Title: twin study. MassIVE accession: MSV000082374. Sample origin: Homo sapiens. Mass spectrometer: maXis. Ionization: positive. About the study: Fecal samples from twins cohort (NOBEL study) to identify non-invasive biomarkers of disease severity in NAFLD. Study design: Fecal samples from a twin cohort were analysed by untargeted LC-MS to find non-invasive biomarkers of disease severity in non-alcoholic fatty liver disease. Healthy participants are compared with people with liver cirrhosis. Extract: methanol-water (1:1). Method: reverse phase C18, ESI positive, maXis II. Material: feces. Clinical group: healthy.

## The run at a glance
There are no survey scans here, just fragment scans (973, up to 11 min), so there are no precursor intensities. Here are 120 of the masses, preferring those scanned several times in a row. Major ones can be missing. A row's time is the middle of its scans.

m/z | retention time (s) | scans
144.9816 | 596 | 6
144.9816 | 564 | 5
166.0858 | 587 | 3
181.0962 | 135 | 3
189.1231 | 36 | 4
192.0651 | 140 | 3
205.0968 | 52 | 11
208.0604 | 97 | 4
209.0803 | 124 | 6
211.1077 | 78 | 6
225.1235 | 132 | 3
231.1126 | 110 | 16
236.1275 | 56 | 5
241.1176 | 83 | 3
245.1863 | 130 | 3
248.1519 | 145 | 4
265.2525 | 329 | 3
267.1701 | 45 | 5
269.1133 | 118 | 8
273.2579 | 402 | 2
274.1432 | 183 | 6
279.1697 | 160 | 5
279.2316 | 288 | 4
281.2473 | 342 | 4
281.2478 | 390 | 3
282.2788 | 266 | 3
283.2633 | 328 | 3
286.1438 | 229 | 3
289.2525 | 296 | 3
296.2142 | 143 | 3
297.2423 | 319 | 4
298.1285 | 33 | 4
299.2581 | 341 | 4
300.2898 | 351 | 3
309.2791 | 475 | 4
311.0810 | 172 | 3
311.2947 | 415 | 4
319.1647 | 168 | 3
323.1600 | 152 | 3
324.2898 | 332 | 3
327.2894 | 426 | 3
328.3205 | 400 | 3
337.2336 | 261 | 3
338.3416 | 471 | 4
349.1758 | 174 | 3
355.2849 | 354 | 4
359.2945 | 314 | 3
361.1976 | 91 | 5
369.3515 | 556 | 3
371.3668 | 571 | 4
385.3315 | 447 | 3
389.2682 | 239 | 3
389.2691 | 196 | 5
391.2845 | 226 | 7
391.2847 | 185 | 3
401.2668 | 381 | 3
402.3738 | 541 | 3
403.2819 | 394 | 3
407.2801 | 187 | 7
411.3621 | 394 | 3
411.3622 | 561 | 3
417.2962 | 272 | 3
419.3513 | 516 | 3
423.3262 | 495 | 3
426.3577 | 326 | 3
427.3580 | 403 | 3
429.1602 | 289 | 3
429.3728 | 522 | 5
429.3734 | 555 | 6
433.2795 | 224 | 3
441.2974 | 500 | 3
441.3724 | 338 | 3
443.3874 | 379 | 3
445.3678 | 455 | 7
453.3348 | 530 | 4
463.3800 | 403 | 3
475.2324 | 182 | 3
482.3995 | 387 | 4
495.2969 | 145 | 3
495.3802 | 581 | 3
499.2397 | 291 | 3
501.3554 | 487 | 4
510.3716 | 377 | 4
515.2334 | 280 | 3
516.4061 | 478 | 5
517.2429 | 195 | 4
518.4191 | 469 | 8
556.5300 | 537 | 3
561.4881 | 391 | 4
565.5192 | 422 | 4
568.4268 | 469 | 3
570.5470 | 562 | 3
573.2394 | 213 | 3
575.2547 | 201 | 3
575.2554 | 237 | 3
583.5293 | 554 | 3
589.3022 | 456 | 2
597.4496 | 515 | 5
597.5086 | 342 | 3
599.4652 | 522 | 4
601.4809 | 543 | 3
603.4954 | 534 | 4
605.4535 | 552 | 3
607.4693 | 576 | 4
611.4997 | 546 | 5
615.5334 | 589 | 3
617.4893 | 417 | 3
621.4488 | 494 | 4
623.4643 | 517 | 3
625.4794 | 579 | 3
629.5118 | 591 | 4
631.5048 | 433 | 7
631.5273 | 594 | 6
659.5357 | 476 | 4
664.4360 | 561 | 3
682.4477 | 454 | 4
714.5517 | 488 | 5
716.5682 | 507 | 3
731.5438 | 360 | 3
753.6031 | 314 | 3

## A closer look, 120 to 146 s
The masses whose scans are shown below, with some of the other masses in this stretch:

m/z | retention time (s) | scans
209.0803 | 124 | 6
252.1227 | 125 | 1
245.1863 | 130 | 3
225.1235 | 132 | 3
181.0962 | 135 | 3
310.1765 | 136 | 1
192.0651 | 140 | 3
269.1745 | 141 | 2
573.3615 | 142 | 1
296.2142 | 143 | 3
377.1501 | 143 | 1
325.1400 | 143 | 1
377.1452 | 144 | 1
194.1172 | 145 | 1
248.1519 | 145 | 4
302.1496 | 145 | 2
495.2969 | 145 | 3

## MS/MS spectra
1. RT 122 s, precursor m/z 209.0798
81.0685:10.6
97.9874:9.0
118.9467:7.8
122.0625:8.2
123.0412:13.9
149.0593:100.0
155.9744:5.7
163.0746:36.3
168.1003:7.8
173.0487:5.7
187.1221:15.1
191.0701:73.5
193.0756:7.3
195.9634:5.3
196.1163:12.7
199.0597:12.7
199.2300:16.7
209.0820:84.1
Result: Neutral losses: CH2O2 to 163.0746, C2H4O2 to 149.0593. No confident formula. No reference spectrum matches.

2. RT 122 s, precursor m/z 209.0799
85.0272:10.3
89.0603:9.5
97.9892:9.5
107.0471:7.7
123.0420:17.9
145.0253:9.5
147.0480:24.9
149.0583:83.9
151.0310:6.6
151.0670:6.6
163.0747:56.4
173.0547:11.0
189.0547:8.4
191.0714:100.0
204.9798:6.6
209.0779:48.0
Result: Ion formula C11H13O4+; adduct and structure open. A better scan would help confirm this.

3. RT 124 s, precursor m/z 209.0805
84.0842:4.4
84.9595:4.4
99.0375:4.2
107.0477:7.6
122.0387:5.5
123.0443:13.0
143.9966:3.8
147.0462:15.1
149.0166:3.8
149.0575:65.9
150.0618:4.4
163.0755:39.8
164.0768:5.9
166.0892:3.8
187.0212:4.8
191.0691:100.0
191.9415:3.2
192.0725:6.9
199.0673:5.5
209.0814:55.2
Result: Neutral losses: H2O to 191.0691, CH2O2 to 163.0755. No confident formula. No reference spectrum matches.

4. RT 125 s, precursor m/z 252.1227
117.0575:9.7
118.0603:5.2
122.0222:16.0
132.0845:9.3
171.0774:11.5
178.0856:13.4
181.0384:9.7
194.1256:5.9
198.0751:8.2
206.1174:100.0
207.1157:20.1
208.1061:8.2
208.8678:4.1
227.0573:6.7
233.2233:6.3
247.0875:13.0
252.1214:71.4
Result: Ion C13H18NO4+, likely [M+H]+ of C13H17NO4; structure open. (p = 0.81).
Fragment ions:
- 122.0222 C6H4NO2+
- 178.0856 C10H12NO2+
- 198.0751 C9H12NO4+
- 206.1174 C12H16NO2+
- 252.1214 precursor

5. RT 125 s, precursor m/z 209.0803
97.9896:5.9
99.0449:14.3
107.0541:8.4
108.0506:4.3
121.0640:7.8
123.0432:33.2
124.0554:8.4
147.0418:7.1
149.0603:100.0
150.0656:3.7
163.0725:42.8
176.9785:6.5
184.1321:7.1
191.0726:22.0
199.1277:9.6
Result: Ion formula C11H13O4+; adduct and structure open. A better scan would help confirm this.

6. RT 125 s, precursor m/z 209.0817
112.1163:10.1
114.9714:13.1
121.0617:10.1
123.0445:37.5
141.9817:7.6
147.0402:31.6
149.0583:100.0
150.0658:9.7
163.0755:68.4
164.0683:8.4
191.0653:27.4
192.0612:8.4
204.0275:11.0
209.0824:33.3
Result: Ion C11H13O4+, likely [M+H]+ of C11H12O4; structure open. A better scan would help confirm this. (p = 0.83).
Fragment ions:
- 149.0583 C9H9O2+
- 163.0755 C10H11O2+

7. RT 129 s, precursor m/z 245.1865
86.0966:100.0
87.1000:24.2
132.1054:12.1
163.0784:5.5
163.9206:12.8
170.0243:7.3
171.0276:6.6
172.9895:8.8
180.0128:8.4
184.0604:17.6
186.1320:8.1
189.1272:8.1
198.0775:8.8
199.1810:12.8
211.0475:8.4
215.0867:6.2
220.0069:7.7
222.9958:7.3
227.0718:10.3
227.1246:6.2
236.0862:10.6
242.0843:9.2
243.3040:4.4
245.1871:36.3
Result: Ion formula probably C12H25N2O3+.

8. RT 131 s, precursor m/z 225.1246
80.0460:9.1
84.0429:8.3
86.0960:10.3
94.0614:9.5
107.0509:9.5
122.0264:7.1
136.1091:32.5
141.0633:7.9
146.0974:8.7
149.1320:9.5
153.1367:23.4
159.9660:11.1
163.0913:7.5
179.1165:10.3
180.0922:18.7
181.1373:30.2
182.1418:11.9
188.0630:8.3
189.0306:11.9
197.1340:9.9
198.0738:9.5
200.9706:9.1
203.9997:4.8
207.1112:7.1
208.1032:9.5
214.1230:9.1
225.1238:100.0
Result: Fragments with one fitting formula: 149.1320 C11H17+, 86.0960 C5H12N+. No confident formula. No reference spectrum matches.

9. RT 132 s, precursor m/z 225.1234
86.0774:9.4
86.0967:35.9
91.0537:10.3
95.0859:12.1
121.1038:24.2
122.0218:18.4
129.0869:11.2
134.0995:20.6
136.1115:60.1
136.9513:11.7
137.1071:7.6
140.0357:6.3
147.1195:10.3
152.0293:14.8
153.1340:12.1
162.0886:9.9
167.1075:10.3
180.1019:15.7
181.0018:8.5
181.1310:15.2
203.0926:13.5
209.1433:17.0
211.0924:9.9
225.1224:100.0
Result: Ion formula probably C11H17N2O3+.

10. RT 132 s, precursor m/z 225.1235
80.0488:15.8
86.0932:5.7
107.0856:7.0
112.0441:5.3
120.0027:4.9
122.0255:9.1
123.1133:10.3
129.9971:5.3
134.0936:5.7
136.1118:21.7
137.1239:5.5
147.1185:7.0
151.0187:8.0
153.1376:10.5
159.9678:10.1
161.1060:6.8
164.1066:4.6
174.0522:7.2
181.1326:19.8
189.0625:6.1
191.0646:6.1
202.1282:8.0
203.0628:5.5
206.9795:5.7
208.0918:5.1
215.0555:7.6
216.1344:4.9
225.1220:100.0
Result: Ion formula probably C11H17N2O3+.

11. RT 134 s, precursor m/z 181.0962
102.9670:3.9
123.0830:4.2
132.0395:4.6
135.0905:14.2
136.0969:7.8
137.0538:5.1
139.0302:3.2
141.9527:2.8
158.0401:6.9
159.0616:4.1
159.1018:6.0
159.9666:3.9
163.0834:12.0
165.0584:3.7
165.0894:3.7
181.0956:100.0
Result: Ion formula C9H13N2O2+; adduct and structure open. A better scan would help confirm this.

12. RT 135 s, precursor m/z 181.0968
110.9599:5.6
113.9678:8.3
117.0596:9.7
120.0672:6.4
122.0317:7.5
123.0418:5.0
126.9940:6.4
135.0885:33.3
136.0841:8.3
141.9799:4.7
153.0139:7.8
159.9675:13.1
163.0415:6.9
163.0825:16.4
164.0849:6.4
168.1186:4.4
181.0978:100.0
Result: Ion formula C9H13N2O2+; adduct and structure open. A better scan would help confirm this.

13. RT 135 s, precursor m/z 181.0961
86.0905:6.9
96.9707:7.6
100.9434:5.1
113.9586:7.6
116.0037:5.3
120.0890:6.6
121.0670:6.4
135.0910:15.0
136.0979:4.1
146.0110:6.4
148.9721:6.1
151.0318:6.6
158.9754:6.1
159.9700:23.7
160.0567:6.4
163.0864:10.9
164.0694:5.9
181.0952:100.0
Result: Neutral losses: NH3 to 164.0694, CH2O2 to 135.0910. Fragments with one fitting formula: 135.0910 C8H11N2+. No confident formula. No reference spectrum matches.

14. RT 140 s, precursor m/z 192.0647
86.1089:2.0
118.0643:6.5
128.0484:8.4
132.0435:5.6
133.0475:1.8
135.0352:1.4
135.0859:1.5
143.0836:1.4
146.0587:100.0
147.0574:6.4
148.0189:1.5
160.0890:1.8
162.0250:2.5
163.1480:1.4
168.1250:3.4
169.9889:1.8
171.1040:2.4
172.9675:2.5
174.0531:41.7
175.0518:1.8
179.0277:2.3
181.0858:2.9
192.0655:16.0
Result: [M+H]+ of C10H9NO3; best candidate, uncertain: (2-oxo-2,3-dihydro-1H-indol-3-yl)acetic acid, O=C(O)CC1C(O)=Nc2ccccc21. A better scan would help confirm this. (p = 0.53).
Possible structures for C10H9NO3 [M+H]+ (probability):
- (2-oxo-2,3-dihydro-1H-indol-3-yl)acetic acid, O=C(O)CC1C(O)=Nc2ccccc21 (0.53)
- 5-hydroxyindole-3-acetic acid, O=C(O)Cc1c[nH]c2ccc(O)cc12 (0.04)
- other (0.43)
Fragment ions:
- 118.0643 C8H8N+
- 128.0484 C9H6N+
- 132.0435 C8H6NO+
- 146.0587 C9H8NO+
- 192.0655 precursor

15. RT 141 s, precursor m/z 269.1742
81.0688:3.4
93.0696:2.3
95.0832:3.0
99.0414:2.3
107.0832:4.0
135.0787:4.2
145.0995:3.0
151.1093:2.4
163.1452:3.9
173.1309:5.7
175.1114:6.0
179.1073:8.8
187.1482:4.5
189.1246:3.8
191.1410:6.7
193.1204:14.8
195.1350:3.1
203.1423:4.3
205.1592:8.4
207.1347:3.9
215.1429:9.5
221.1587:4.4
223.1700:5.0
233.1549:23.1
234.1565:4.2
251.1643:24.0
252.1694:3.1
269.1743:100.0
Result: Ion formula C15H25O4+; adduct and structure open. A better scan would help confirm this.

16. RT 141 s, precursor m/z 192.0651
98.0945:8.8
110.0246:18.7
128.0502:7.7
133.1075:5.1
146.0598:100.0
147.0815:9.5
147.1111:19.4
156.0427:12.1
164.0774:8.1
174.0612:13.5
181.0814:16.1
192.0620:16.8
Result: Ion C10H10NO3+, likely [M+H]+ of C10H9NO3; structure open. (p = 0.95).
Possible structures for C10H9NO3 [M+H]+ (probability):
- (2-oxo-2,3-dihydro-1H-indol-3-yl)acetic acid, O=C(O)CC1C(O)=Nc2ccccc21 (0.18)
- 5-hydroxyindole-3-acetic acid, O=C(O)Cc1c[nH]c2ccc(O)cc12 (0.04)
- other (0.78)
Fragment ions:
- 146.0598 C9H8NO+
- 156.0427 C10H6NO+

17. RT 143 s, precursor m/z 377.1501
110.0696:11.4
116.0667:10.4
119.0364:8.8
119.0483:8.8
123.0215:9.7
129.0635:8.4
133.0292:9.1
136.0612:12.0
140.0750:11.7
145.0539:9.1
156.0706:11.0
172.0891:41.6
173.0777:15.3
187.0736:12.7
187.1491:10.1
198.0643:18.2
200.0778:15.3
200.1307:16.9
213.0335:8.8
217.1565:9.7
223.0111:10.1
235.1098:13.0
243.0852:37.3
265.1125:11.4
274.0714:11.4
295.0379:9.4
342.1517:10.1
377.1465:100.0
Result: Fragments with one fitting formula: 136.0612 C5H6N5+. No confident formula. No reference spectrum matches.

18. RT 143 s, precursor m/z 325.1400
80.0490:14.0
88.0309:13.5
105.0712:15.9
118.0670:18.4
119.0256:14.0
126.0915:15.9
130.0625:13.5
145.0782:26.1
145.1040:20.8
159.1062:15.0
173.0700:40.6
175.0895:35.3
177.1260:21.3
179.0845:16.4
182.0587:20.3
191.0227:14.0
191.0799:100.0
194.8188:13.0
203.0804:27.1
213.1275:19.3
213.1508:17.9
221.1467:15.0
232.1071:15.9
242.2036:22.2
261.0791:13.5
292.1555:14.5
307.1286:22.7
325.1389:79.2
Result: Ion formula probably C15H21N2O6+. This spectrum alone may not be enough to confirm it.

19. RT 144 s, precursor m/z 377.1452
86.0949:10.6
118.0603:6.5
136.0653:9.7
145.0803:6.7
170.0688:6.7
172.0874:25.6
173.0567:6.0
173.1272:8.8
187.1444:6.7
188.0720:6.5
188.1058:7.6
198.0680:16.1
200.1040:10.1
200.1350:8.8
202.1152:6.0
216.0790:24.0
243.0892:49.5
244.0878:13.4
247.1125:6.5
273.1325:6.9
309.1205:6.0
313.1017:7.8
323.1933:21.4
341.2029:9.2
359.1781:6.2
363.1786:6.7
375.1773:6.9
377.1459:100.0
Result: Ion formula C17H21N4O6+; adduct and structure open.

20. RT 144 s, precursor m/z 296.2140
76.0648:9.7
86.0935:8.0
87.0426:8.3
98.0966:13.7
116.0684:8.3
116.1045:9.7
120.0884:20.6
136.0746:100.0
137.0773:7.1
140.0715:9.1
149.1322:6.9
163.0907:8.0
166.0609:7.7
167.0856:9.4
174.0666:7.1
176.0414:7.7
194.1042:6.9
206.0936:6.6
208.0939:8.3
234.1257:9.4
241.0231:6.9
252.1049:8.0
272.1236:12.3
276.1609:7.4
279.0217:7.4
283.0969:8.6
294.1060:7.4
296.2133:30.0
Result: Fragments with one fitting formula: 149.1322 C11H17+, 98.0966 C6H12N+. No confident formula. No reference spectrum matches.

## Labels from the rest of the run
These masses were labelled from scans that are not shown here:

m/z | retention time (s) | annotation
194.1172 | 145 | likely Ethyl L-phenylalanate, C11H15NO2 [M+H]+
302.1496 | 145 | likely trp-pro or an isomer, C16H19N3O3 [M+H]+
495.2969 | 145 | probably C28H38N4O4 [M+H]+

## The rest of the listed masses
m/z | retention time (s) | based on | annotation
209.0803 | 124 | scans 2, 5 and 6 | probably C11H12O4 [M+H]+
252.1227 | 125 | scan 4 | probably C13H17NO4 [M+H]+
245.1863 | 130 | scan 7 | tentatively C12H25N2O3+
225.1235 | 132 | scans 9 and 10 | tentatively C11H17N2O3+
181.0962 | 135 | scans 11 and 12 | probably C9H13N2O2+
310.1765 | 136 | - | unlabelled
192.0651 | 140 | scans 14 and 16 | tentatively (2-oxo-2,3-dihydro-1H-indol-3-yl)acetic acid, C10H9NO3 [M+H]+
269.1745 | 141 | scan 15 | probably C15H25O4+
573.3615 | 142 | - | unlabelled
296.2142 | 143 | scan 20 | unlabelled
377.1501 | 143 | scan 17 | unlabelled
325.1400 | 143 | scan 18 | tentatively C15H21N2O6+
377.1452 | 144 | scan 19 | probably C17H21N4O6+
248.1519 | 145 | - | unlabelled